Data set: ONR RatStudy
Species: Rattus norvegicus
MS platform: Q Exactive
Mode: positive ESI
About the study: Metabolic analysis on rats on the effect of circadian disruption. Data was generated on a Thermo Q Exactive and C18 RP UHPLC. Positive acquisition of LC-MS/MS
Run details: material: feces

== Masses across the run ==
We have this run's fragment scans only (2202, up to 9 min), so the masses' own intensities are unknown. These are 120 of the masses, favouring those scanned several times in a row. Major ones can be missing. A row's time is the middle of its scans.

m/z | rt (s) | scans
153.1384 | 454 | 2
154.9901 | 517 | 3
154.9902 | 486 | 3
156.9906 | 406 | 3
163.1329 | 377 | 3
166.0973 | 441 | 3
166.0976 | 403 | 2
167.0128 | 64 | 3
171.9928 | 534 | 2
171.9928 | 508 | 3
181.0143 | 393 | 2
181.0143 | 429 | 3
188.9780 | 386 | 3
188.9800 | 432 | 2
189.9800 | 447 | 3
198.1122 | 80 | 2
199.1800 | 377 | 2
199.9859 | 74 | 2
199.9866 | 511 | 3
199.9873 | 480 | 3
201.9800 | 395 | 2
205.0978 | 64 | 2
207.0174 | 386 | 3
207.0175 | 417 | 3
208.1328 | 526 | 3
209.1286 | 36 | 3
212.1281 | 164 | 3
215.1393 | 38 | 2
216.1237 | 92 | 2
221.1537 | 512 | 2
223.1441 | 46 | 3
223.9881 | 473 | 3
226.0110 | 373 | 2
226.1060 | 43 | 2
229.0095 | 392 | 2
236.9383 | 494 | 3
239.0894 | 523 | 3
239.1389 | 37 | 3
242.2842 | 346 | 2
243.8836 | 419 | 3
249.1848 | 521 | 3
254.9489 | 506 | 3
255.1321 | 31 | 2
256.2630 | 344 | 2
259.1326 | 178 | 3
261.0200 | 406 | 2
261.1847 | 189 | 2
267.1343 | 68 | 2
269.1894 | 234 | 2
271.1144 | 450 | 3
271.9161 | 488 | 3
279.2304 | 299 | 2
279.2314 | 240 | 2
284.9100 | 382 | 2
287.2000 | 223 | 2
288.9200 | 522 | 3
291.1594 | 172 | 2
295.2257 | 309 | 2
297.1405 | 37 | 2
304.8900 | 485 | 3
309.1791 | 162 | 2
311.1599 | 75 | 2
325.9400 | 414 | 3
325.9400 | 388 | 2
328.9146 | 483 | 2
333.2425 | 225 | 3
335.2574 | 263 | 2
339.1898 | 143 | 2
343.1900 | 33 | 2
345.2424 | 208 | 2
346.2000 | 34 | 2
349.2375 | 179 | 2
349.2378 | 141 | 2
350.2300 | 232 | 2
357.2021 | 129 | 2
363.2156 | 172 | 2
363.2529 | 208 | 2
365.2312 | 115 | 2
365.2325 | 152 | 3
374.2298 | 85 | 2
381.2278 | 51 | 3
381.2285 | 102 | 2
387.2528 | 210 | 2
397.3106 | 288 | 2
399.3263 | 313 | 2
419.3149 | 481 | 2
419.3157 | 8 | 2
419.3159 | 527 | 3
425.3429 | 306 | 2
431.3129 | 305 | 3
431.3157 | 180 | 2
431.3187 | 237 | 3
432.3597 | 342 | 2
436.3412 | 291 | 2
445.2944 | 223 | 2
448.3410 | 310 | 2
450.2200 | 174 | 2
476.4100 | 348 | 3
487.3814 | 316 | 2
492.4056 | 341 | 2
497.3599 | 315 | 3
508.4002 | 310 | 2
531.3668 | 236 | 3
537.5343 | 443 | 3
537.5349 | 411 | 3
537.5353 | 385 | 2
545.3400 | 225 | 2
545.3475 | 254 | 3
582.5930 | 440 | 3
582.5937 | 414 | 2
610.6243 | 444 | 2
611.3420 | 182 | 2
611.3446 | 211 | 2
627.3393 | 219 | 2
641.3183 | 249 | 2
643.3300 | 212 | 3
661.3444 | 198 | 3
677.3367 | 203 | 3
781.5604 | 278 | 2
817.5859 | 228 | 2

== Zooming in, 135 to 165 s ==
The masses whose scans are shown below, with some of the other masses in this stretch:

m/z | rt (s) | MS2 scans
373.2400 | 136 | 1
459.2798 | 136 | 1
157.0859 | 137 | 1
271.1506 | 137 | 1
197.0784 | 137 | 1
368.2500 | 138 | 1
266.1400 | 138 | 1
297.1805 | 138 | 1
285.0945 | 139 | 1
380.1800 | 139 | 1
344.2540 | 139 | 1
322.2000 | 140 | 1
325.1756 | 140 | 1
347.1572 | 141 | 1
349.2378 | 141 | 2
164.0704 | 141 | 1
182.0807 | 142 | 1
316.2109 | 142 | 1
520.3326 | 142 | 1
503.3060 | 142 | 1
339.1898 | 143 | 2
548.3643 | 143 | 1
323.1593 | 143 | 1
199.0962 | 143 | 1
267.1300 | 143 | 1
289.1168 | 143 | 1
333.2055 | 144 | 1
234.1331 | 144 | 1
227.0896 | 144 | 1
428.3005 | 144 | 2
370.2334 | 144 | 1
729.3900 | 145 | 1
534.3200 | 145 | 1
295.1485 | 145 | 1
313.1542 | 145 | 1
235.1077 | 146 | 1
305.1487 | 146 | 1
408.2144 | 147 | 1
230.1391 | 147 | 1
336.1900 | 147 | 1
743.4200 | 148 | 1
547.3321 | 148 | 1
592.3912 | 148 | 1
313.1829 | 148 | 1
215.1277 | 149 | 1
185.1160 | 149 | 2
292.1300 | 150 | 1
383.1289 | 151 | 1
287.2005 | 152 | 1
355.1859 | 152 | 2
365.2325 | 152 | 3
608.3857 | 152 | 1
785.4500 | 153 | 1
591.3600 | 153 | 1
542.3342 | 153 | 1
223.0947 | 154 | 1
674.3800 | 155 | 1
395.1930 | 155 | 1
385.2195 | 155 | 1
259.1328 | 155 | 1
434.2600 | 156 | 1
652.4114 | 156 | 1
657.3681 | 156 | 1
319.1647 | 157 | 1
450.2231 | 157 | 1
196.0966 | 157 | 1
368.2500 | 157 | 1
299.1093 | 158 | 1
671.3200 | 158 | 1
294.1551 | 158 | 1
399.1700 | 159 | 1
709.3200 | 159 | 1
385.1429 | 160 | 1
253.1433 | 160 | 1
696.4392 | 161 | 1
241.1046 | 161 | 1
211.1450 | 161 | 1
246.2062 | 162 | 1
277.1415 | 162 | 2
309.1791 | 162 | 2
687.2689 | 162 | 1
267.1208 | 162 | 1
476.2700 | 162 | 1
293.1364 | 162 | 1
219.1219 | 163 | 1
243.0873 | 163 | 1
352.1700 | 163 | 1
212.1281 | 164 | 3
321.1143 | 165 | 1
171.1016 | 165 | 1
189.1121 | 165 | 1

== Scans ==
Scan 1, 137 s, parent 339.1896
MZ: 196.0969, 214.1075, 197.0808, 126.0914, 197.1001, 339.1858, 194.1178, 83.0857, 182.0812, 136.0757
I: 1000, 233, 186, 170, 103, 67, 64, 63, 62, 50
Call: Ion formula probably C17H27N2O5+. A better scan would help confirm this. (p = 0.63).
Peak formulas, by exact mass: 83.0857: C6H11+; 126.0914: C7H12NO+; 136.0757: C8H10NO+; 182.0812: C9H12NO3+; 194.1178: C11H16NO2+; 196.0969: C10H14NO3+; 197.0808: C10H13O4+; 214.1075: C10H16NO4+

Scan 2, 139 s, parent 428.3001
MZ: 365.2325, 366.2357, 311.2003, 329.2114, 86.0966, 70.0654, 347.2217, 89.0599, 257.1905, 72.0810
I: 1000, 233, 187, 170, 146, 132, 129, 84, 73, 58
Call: Ion formula probably C23H42NO6+. (p = 0.64).
Peak formulas, by exact mass: 311.2003: C21H27O2+; 329.2114: C21H29O3+; 347.2217: C21H31O4+; 365.2325: C21H33O5+

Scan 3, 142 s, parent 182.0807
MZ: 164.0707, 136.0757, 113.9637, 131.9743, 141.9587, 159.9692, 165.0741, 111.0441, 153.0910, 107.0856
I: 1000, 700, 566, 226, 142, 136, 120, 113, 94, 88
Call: Ion C9H12NO3+, likely [M+H]+ of C9H11NO3; structure open. (p = 0.88).
Peak formulas, by exact mass: 107.0856: C8H11+ (loss of CHNO3); 111.0441: C6H7O2+ (loss of C3H5NO); 136.0757: C8H10NO+ (loss of CH2O2); 164.0707: C9H10NO2+ (loss of H2O)

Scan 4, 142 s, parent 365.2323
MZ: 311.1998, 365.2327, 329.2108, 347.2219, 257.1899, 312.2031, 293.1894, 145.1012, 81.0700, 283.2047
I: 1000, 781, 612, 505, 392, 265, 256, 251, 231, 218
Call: Composition C21H33O5+; not identified further. (p = 1.00).
Peak formulas, by exact mass: 81.0700: C6H9+; 145.1012: C11H13+; 257.1899: C18H25O+; 283.2047: C20H27O+; 293.1894: C21H25O+; 311.1998: C21H27O2+ (loss of 3 H2O); 329.2108: C21H29O3+ (loss of 2 H2O); 347.2219: C21H31O4+ (loss of H2O); 365.2327: C21H33O5+ (precursor)

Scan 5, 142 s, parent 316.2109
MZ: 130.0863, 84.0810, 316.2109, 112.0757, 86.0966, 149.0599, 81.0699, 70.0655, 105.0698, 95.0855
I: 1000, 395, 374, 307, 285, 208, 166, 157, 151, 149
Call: Formula candidates: C16H30NO5+, score 0.65. Top candidate: [M+H]+ of C16H29NO5. Assuming C16H30NO5+: fragment formulas: 149.0599 C9H9O2+, 130.0863 C6H12NO2+, 112.0757 C6H10NO+, 105.0698 C8H9+, 95.0855 C7H11+, 86.0966 C5H12N+, 84.0810 C5H10N+, 81.0699 C6H9+, 70.0655 C4H8N+. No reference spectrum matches.

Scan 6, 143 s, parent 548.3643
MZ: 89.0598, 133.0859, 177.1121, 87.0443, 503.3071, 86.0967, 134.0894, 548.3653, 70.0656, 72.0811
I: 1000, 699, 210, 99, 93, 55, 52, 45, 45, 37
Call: Ion C24H54NO12+, likely [M+NH4]+ of C24H50O12; structure open. (p = 0.93). Likely class: Organooxygen compounds.
Ranked candidates for C24H50O12 [M+NH4]+: 13% CCOCCOCCOCCOCCOCCOCCOCCOCCOCCOCCOCCO (in silico); 87% something else
Peak formulas, by exact mass: 87.0443: C4H7O2+; 89.0598: C4H9O2+; 133.0859: C6H13O3+; 177.1121: C8H17O4+; 503.3071: C22H47O12+ (loss of C2H7N); 548.3653: C24H54NO12+ (precursor)

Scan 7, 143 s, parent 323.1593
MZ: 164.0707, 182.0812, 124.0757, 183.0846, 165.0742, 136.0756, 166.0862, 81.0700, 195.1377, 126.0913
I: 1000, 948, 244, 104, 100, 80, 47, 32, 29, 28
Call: Ion formula probably C16H23N2O5+. (p = 0.51).
Peak formulas, by exact mass: 124.0757: C7H10NO+; 136.0756: C8H10NO+; 164.0707: C9H10NO2+; 166.0862: C9H12NO2+; 182.0812: C9H12NO3+

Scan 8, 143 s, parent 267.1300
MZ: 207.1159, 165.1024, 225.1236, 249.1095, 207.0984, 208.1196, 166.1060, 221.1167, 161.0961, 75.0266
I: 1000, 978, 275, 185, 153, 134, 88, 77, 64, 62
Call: No confident formula. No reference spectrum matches.

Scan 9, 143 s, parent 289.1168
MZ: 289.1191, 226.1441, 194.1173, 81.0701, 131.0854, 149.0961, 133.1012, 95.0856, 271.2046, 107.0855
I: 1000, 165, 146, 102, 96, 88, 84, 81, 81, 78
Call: Fragments with one fitting formula: 133.1012 C10H13+, 131.0854 C10H11+, 107.0855 C8H11+, 95.0856 C7H11+, 81.0701 C6H9+. No confident formula. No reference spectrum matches.

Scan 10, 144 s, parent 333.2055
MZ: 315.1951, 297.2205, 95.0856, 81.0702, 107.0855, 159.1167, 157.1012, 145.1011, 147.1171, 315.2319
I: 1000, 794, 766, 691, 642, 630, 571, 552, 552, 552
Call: Mass differences fit H2O to 315.1951. Fragments with one fitting formula: 159.1167 C12H15+, 157.1012 C12H13+, 147.1171 C11H15+, 145.1011 C11H13+, 107.0855 C8H11+, 95.0856 C7H11+, 81.0702 C6H9+. No confident formula. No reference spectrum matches.

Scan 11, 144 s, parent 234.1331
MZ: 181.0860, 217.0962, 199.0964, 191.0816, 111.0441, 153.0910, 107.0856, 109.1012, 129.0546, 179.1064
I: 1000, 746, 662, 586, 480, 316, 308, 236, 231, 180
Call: Ion C10H20NO5+, likely [M+NH4]+ of C10H16O5; structure open. A better scan would help confirm this. (p = 0.92).
Peak formulas, by exact mass: 107.0856: C8H11+; 109.1012: C8H13+; 111.0441: C6H7O2+; 129.0546: C6H9O3+; 153.0910: C9H13O2+; 181.0860: C10H13O3+ (loss of 2 H2O + NH3); 199.0964: C10H15O4+ (loss of H2O + NH3)

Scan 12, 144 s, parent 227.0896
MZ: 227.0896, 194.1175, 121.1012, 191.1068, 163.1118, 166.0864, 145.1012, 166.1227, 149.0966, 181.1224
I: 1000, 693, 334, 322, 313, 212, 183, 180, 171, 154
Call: Fragments with one fitting formula: 121.1012 C9H13+. No confident formula. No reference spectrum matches.

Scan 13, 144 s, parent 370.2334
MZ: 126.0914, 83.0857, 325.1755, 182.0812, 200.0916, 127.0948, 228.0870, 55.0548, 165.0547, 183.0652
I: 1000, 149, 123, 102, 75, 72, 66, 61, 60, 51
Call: Mass differences fit C2H7N to 325.1755. Fragments with one fitting formula: 126.0914 C7H12NO+, 83.0857 C6H11+, 55.0548 C4H7+. Formula candidates: C18H32N3O5+, score 0.28. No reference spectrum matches.

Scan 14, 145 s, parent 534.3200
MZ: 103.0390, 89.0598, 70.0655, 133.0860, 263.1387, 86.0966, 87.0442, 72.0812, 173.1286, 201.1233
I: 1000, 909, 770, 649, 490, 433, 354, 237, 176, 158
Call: Fragments with one fitting formula: 133.0860 C6H13O3+, 103.0390 C4H7O3+, 89.0598 C4H9O2+, 87.0442 C4H7O2+, 86.0966 C5H12N+, 72.0812 C4H10N+, 70.0655 C4H8N+. Possible markers: 133.0860 (polyethylene glycol unit), 89.0598 (polyethylene glycol unit), 86.0966 (leucine or isoleucine immonium). No confident formula. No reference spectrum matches.

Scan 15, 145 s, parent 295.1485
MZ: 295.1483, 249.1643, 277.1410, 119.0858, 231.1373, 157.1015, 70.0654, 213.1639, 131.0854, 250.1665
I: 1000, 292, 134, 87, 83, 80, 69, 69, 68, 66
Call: Fragments with one fitting formula: 157.1015 C12H13+, 131.0854 C10H11+, 119.0858 C9H11+, 70.0654 C4H8N+. Possible markers: 70.0654 (proline immonium). No confident formula. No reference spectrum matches.

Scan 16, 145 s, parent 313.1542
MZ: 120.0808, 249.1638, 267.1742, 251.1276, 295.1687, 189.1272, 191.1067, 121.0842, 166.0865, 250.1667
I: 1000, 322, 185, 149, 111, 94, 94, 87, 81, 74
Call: Likely Phe-Phe, NC(Cc1ccccc1)C(=O)NC(Cc1ccccc1)C(=O)O or a close isomer (C18H20N2O3, [M+H]+). (p = 0.80). Likely class: Carboxylic acids and derivatives.
Peak formulas, by exact mass: 120.0808: C8H10N+; 166.0865: C9H12NO2+; 189.1272: C13H17O+; 191.1067: C12H15O2+

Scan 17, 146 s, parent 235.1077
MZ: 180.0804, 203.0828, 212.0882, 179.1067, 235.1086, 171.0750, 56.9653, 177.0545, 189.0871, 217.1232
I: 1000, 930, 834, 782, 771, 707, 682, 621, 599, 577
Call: Composition C12H15N2O3+; not identified further. A better scan would help confirm this.

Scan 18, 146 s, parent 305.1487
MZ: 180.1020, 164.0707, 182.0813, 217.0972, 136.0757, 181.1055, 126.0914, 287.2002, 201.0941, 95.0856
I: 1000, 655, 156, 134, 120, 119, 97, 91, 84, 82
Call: Ion formula probably C16H21N2O4+. (p = 0.73).
Peak formulas, by exact mass: 95.0856: C7H11+; 126.0914: C7H12NO+; 136.0757: C8H10NO+; 164.0707: C9H10NO2+; 180.1020: C10H14NO2+; 182.0813: C9H12NO3+; 217.0972: C12H13N2O2+ (loss of C4H8O2)

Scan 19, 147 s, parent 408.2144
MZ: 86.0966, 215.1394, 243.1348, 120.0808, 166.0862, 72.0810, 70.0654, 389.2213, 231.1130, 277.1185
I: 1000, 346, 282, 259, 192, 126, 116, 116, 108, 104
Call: [M+H]+ of C20H29N3O6; a weak lead is Ile-Glu-Phe, CCC(C)C(N)C(=O)NC(CCC(=O)O)C(=O)NC(Cc1ccccc1)C(=O)O or something close to it. (p = 0.52).
Ranked candidates for C20H29N3O6 [M+H]+: 34% Ile-Glu-Phe, CCC(C)C(N)C(=O)NC(CCC(=O)O)C(=O)NC(Cc1ccccc1)C(=O)O; 9% Leu-Glu-Phe, CC(C)CC(N)C(=O)NC(CCC(=O)O)C(=O)NC(Cc1ccccc1)C(=O)O; 4% Glu-Ile-Phe, CCC(C)C(NC(=O)C(N)CCC(=O)O)C(=O)NC(Cc1ccccc1)C(=O)O; 53% something else
Peak formulas, by exact mass: 70.0654: C4H8N+; 72.0810: C4H10N+; 86.0966: C5H12N+; 120.0808: C8H10N+; 166.0862: C9H12NO2+; 215.1394: C10H19N2O3+; 231.1130: C13H15N2O2+; 243.1348: C11H19N2O4+; 277.1185: C14H17N2O4+

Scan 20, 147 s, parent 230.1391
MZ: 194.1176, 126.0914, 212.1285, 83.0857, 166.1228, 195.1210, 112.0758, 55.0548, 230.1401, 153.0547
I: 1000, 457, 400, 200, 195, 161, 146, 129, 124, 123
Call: Ion C11H20NO4+, likely [M+H]+ of C11H19NO4; structure open. (p = 0.84).
Peak formulas, by exact mass: 55.0548: C4H7+; 83.0857: C6H11+; 112.0758: C6H10NO+; 126.0914: C7H12NO+; 153.0547: C8H9O3+; 166.1228: C10H16NO+ (loss of CH2O2 + H2O); 194.1176: C11H16NO2+ (loss of 2 H2O); 212.1285: C11H18NO3+ (loss of H2O); 230.1401: C11H20NO4+ (precursor)

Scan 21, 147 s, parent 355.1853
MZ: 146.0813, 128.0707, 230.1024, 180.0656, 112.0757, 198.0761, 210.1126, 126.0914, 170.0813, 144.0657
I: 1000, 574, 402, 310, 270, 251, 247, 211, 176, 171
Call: Ion C17H27N2O6+, likely [M+H]+ of C17H26N2O6; structure open. A better scan would help confirm this. (p = 0.81).
Peak formulas, by exact mass: 112.0757: C6H10NO+; 126.0914: C7H12NO+; 128.0707: C6H10NO2+; 144.0657: C6H10NO3+; 146.0813: C6H12NO3+; 170.0813: C8H12NO3+; 180.0656: C9H10NO3+; 198.0761: C9H12NO4+; 210.1126: C11H16NO3+; 230.1024: C10H16NO5+

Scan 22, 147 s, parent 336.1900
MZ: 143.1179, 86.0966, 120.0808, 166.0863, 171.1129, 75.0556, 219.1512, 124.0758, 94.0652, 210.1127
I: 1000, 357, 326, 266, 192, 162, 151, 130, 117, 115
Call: Ion C17H26N3O4+, likely [M+H]+ of C17H25N3O4; structure open. (p = 0.93).
Ranked candidates for C17H25N3O4 [M+H]+: 49% Gly-Ile-Phe, CCC(C)C(NC(=O)CN)C(=O)NC(Cc1ccccc1)C(=O)O; 25% Gly-Leu-Phe, CC(C)CC(NC(=O)CN)C(=O)NC(Cc1ccccc1)C(=O)O; 26% something else
Peak formulas, by exact mass: 75.0556: C2H7N2O+; 86.0966: C5H12N+; 94.0652: C6H8N+; 120.0808: C8H10N+; 124.0758: C7H10NO+; 143.1179: C7H15N2O+; 166.0863: C9H12NO2+; 171.1129: C8H15N2O2+; 210.1127: C11H16NO3+

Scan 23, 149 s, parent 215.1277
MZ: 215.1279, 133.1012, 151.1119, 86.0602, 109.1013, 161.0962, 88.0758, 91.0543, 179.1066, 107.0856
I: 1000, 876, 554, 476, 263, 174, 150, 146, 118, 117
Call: Ion C11H19O4+, likely [M+H]+ of C11H18O4; structure open. (p = 0.98).
Peak formulas, by exact mass: 91.0543: C7H7+; 107.0856: C8H11+; 109.1013: C8H13+; 133.1012: C10H13+; 151.1119: C10H15O+ (loss of CH2O2 + H2O); 161.0962: C11H13O+ (loss of 3 H2O); 179.1066: C11H15O2+ (loss of 2 H2O); 215.1279: C11H19O4+ (precursor)

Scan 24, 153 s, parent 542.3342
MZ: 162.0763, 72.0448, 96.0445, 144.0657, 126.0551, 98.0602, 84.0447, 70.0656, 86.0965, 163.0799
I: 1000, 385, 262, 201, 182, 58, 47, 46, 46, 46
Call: Fragments with one fitting formula: 144.0657 C6H10NO3+, 126.0551 C6H8NO2+, 98.0602 C5H8NO+, 96.0445 C5H6NO+, 72.0448 C3H6NO+. Formula candidates: C28H48NO9+, score 0.31. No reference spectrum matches.

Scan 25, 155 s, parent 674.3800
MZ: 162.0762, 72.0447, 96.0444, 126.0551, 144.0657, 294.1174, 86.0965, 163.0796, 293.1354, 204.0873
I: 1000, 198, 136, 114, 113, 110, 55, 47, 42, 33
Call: Fragments with one fitting formula: 144.0657 C6H10NO3+, 126.0551 C6H8NO2+, 96.0444 C5H6NO+, 86.0965 C5H12N+, 72.0447 C3H6NO+. No confident formula. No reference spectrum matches.

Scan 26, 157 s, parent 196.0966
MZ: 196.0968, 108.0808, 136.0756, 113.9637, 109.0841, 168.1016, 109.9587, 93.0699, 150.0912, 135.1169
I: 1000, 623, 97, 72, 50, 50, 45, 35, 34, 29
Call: Ion C10H14NO3+, likely [M+H]+ of C10H13NO3; structure open. (p = 0.95).
Peak formulas, by exact mass: 93.0699: C7H9+; 108.0808: C7H10N+ (loss of C3H4O3); 136.0756: C8H10NO+ (loss of C2H4O2); 150.0912: C9H12NO+ (loss of CH2O2); 168.1016: C9H14NO2+ (loss of CO); 196.0968: C10H14NO3+ (precursor)

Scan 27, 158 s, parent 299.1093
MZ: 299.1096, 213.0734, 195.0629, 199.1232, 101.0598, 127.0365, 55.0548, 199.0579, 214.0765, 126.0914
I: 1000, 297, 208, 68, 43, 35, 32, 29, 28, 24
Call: [M+Na]+ of C12H20O7; best candidate, uncertain: 3R-[3R-(3R-Hydroxybutyryloxy)-butyryloxy)buteric acid, CC(O)CC(=O)OC(C)CC(=O)OC(C)CC(=O)O. (p = 0.56).
Ranked candidates for C12H20O7 [M+Na]+: 56% 3R-[3R-(3R-Hydroxybutyryloxy)-butyryloxy)buteric acid, CC(O)CC(=O)OC(C)CC(=O)OC(C)CC(=O)O; 3% 2-[3-(4-hydroxybutanoyloxy)butanoyloxy]butanoic acid, CCC(OC(=O)CC(C)OC(=O)CCCO)C(=O)O; 41% something else
Peak formulas, by exact mass: 55.0548: C4H7+; 101.0598: C5H9O2+; 127.0365: C4H8NaO3+; 195.0629: C8H12NaO4+; 199.0579: C7H12NaO5+; 213.0734: C8H14NaO5+ (loss of C4H6O2); 299.1096: C12H20NaO7+ (precursor)

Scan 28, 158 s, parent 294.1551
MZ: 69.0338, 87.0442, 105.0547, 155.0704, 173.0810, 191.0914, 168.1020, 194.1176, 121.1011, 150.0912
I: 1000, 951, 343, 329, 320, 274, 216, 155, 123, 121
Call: Elutes with scan 27, and the two masses fit one molecule, C12H20O7, as [M+Na]+ there and [M+NH4]+ here. The ion is then C12H24NO7+.
Peak formulas, by exact mass: 69.0338: C4H5O+; 87.0442: C4H7O2+; 105.0547: C4H9O3+; 121.1011: C9H13+; 150.0912: C9H12NO+; 155.0704: C8H11O3+; 168.1020: C9H14NO2+; 173.0810: C8H13O4+; 191.0914: C8H15O5+; 194.1176: C11H16NO2+

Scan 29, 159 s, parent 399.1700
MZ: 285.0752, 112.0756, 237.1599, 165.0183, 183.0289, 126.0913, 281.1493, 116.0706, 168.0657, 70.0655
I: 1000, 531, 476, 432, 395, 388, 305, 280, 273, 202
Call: Fragments with one fitting formula: 168.0657 C8H10NO3+, 116.0706 C5H10NO2+, 70.0655 C4H8N+. Possible markers: 70.0655 (proline immonium). No confident formula. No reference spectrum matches.

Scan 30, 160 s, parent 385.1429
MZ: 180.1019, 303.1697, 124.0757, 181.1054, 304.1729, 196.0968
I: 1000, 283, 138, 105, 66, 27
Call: Formula candidates: C17H25N2O6S+, score 0.57. Top candidate: [M+H]+ of C17H24N2O6S. Assuming C17H25N2O6S+: assigned ions: 303.1697 C17H23N2O3+, 180.1019 C10H14NO2+, 124.0757 C7H10NO+. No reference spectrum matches.

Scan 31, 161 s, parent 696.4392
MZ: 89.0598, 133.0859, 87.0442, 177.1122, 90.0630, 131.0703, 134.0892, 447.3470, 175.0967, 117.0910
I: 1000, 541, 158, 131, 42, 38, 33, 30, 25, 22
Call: Likely HO-PEG15-OH, OCCOCCOCCOCCOCCOCCOCCOCCOCCOCCOCCOCCOCCOCCOCCO (C30H62O16, [M+NH4]+). (p = 0.89). Likely class: Organooxygen compounds.
Ranked candidates for C30H62O16 [M+NH4]+: 89% HO-PEG15-OH, OCCOCCOCCOCCOCCOCCOCCOCCOCCOCCOCCOCCOCCOCCOCCO; 11% something else
Peak formulas, by exact mass: 87.0442: C4H7O2+; 89.0598: C4H9O2+; 133.0859: C6H13O3+; 177.1122: C8H17O4+

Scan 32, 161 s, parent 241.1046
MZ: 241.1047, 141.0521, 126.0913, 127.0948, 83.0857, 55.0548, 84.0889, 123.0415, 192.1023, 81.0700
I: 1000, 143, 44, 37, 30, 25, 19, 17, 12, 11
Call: Ion C10H18NaO5+, likely [M+Na]+ of C10H18O5; structure open. Another ion of the same compound would help confirm this. (p = 0.82).
Peak formulas, by exact mass: 55.0548: C4H7+; 81.0700: C6H9+; 83.0857: C6H11+; 123.0415: C5H8NaO2+; 141.0521: C5H10NaO3+; 241.1047: C10H18NaO5+ (precursor)

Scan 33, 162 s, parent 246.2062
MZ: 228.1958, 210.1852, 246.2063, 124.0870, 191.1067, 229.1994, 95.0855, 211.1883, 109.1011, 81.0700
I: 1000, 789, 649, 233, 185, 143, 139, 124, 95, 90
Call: Ion C13H28NO3+, likely [M+H]+ of C13H27NO3; structure open. (p = 0.89).
Peak formulas, by exact mass: 81.0700: C6H9+; 95.0855: C7H11+; 109.1011: C8H13+; 210.1852: C13H24NO+ (loss of 2 H2O); 228.1958: C13H26NO2+ (loss of H2O); 246.2063: C13H28NO3+ (precursor)

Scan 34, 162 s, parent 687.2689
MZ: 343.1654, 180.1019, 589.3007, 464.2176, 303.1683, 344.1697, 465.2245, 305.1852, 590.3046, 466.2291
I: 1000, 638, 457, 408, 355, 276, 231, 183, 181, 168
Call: Ion formula probably C33H43N4O10S+. (p = 0.54).
Peak formulas, by exact mass: 180.1019: C10H14NO2+; 305.1852: C17H25N2O3+; 466.2291: C30H32N3S+; 589.3007: C33H41N4O6+ (loss of H2O4S)

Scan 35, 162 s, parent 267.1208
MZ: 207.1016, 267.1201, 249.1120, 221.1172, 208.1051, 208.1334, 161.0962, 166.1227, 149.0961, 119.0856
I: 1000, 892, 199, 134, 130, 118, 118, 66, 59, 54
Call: Ion formula probably C12H20NaO5+. A better scan would help confirm this. (p = 0.79).
Peak formulas, by exact mass: 119.0856: C9H11+; 149.0961: C10H13O+; 161.0962: C11H13O+; 207.1016: C12H15O3+; 267.1201: C12H20NaO5+ (precursor)

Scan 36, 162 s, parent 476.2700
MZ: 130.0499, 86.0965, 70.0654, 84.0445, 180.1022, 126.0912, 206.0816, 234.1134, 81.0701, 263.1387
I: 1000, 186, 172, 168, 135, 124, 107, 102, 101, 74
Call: Fragments with one fitting formula: 130.0499 C5H8NO3+, 86.0965 C5H12N+, 84.0445 C4H6NO+, 81.0701 C6H9+, 70.0654 C4H8N+. Possible markers: 86.0965 (leucine or isoleucine immonium), 84.0445 (glutamate or glutamine fragment), 70.0654 (proline immonium). No confident formula. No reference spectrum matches.

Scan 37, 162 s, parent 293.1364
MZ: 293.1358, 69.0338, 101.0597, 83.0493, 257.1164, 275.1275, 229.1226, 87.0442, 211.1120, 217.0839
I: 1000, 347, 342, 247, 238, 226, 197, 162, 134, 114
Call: Mass differences fit 2 H2O to 257.1164. Fragments with one fitting formula: 87.0442 C4H7O2+, 83.0493 C5H7O+, 69.0338 C4H5O+. No confident formula. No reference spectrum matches.

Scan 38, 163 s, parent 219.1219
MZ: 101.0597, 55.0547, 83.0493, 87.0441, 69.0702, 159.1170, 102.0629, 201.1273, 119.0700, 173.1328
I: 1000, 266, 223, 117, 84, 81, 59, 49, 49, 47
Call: Appears at about the same time as scan 32, and together they fit one molecule, C10H18O5, as [M+Na]+ there and [M+H]+ here. The ion is then C10H19O5+.
Ranked candidates for C10H18O5 [M+H]+: 9% 5-(5-hydroxypentanoyloxy)pentanoic acid, O=C(O)CCCCOC(=O)CCCCO; 5% 3-(3-hydroxypentanoyloxy)pentanoic acid, CCC(O)CC(=O)OC(CC)CC(=O)O; 3% 4-(4-hydroxypentanoyloxy)pentanoic acid, CC(O)CCC(=O)OC(C)CCC(=O)O; 83% something else
Peak formulas, by exact mass: 55.0547: C4H7+; 69.0702: C5H9+; 83.0493: C5H7O+; 87.0441: C4H7O2+; 101.0597: C5H9O2+; 119.0700: C5H11O3+

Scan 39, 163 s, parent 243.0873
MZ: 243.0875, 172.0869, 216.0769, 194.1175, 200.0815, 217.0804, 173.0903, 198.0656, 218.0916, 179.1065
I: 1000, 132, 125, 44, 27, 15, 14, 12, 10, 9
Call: Likely lumichrome, Cc1cc2nc3[nH]c(=O)[nH]c(=O)c3nc2cc1C or a close isomer (C12H10N4O2, [M+H]+). A better scan would help confirm this. (p = 0.83).
Ranked candidates for C12H10N4O2 [M+H]+: 41% lumichrome, Cc1cc2nc3[nH]c(=O)[nH]c(=O)c3nc2cc1C; 4% 6,9-dimethyl-1H-benzo[g]pteridine-2,4-dione, Cc1ccc(C)c2nc3c(=O)[nH]c(=O)[nH]c3nc12; 4% 8,9-dimethyl-1H-pyrimido[5,4-c]cinnoline-2,4-dione, Cc1cc2nnc3c(=O)[nH]c(=O)[nH]c3c2cc1C; 4% 1,8-dimethylbenzo[g]pteridine-2,4-dione, Cc1ccc2nc3c(=O)[nH]c(=O)n(C)c3nc2c1; 47% something else
Peak formulas, by exact mass: 172.0869: C10H10N3+ (loss of C2HNO2); 198.0656: C11H8N3O+ (loss of CH3NO); 200.0815: C11H10N3O+ (loss of HNCO); 216.0769: C11H10N3O2+ (loss of HCN); 243.0875: C12H11N4O2+ (precursor)

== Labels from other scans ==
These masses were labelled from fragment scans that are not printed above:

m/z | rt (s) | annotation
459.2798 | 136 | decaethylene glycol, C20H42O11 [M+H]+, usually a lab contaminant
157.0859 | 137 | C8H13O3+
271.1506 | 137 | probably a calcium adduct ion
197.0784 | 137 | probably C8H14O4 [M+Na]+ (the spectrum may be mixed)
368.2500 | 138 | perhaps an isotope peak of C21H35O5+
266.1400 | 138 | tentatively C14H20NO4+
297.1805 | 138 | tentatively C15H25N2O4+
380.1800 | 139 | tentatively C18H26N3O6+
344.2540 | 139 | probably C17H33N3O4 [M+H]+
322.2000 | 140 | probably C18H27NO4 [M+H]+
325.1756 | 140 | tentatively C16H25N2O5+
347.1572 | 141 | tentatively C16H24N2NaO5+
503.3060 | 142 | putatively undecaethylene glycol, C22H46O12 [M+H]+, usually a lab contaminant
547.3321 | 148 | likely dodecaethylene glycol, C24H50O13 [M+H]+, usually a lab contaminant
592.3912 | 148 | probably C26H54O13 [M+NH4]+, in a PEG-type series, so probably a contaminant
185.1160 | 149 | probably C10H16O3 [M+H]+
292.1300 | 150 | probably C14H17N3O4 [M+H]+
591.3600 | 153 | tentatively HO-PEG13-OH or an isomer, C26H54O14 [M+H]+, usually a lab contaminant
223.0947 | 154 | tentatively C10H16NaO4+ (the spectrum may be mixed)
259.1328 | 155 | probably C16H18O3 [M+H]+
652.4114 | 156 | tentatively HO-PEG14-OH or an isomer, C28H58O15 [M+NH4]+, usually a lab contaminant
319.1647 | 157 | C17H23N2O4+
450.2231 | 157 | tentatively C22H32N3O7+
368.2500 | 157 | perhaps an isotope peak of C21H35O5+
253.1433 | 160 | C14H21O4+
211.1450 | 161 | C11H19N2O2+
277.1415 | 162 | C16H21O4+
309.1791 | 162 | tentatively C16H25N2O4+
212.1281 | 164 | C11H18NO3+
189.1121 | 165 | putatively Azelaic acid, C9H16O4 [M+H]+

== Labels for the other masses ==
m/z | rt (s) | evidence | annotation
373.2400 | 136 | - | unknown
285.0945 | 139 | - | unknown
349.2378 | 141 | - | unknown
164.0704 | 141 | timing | probably [M+H-H2O]+ of the molecule that gives 182.0807 (C9H11NO3)
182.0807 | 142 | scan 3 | probably C9H11NO3 [M+H]+
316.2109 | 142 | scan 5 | unknown
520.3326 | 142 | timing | probably [M+NH4]+ of the molecule that gives 503.3060 (putatively undecaethylene glycol), usually a lab contaminant
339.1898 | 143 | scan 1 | tentatively C17H27N2O5+
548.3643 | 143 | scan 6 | probably C24H50O12 [M+NH4]+, in a PEG-type series, so probably a contaminant
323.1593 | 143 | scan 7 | tentatively C16H23N2O5+
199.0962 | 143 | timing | probably [M+H-H2O]+ of the molecule that gives 234.1331 (C10H16O5)
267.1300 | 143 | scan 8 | unknown
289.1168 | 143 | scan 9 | unknown
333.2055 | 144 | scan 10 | unknown
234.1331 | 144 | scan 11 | probably C10H16O5 [M+NH4]+
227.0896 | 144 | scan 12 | unknown
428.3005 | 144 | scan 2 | tentatively C23H42NO6+
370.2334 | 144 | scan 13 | unknown
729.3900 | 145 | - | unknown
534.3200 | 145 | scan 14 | unknown
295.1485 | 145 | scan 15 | unknown
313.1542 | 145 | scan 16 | likely Phe-Phe or an isomer, C18H20N2O3 [M+H]+
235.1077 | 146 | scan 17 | probably C12H15N2O3+
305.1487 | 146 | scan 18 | tentatively C16H21N2O4+
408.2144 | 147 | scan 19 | tentatively Ile-Glu-Phe or an isomer, C20H29N3O6 [M+H]+
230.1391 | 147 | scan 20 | probably C11H19NO4 [M+H]+
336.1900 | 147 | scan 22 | probably C17H25N3O4 [M+H]+
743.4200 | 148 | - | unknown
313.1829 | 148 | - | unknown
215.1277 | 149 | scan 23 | probably C11H18O4 [M+H]+
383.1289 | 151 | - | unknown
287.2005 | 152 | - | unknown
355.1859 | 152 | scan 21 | probably C17H26N2O6 [M+H]+
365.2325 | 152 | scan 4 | C21H33O5+
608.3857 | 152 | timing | probably [M+NH4]+ of the molecule that gives 591.3600 (tentatively HO-PEG13-OH or an isomer), usually a lab contaminant
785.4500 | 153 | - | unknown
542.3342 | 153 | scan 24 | unknown
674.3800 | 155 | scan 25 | unknown
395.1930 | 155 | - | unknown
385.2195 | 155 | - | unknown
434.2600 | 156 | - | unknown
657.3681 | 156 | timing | probably [M+Na]+ of the molecule that gives 652.4114 (tentatively HO-PEG14-OH or an isomer), usually a lab contaminant
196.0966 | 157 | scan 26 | probably C10H13NO3 [M+H]+
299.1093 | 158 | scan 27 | tentatively 3R-[3R-(3R-Hydroxybutyryloxy)-butyryloxy)buteric acid, C12H20O7 [M+Na]+
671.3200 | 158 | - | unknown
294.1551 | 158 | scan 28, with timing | probably [M+NH4]+ of the molecule that gives 299.1093 (C12H20O7)
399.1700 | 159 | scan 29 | unknown
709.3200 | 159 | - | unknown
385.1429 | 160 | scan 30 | unknown
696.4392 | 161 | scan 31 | likely HO-PEG15-OH, C30H62O16 [M+NH4]+, usually a lab contaminant
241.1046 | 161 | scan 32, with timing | probably [M+Na]+ of the molecule that gives 219.1219 (C10H18O5)
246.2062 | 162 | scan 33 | probably C13H27NO3 [M+H]+
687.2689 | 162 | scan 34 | tentatively C33H43N4O10S+
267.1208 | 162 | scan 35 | tentatively C12H20NaO5+
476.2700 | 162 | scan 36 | unknown
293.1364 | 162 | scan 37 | unknown
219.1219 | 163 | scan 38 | probably C10H18O5 [M+H]+
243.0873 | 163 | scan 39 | likely lumichrome or an isomer, C12H10N4O2 [M+H]+
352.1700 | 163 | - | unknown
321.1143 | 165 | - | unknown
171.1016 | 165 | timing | probably [M+H-H2O]+ of the molecule that gives 189.1121 (putatively Azelaic acid)

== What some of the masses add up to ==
- At 142 s, 2 masses probably come from one molecule, C9H11NO3: 182.0807 [M+H]+ and 164.0704 [M+H-H2O]+.
- At 142 s, 2 masses probably come from one molecule, putatively undecaethylene glycol (C22H46O12), usually a lab contaminant: 503.3060 [M+H]+ and 520.3326 [M+NH4]+.
- At 144 s, 2 masses probably come from one molecule, C10H16O5: 234.1331 [M+NH4]+ and 199.0962 [M+H-H2O]+.
- At 153 s, 2 masses probably come from one molecule, tentatively HO-PEG13-OH or an isomer (C26H54O14), usually a lab contaminant: 591.3600 [M+H]+ and 608.3857 [M+NH4]+.
- At 156 s, 2 masses probably come from one molecule, tentatively HO-PEG14-OH or an isomer (C28H58O15), usually a lab contaminant: 652.4114 [M+NH4]+ and 657.3681 [M+Na]+.
- At 158 s, 2 masses probably come from one molecule, tentatively 3R-[3R-(3R-Hydroxybutyryloxy)-butyryloxy)buteric acid (C12H20O7): 299.1093 [M+Na]+ and 294.1551 [M+NH4]+.
- At 163 s, 2 masses probably come from one molecule, C10H18O5: 219.1219 [M+H]+ and 241.1046 [M+Na]+.
- At 165 s, 2 masses probably come from one molecule, putatively Azelaic acid (C9H16O4): 189.1121 [M+H]+ and 171.1016 [M+H-H2O]+.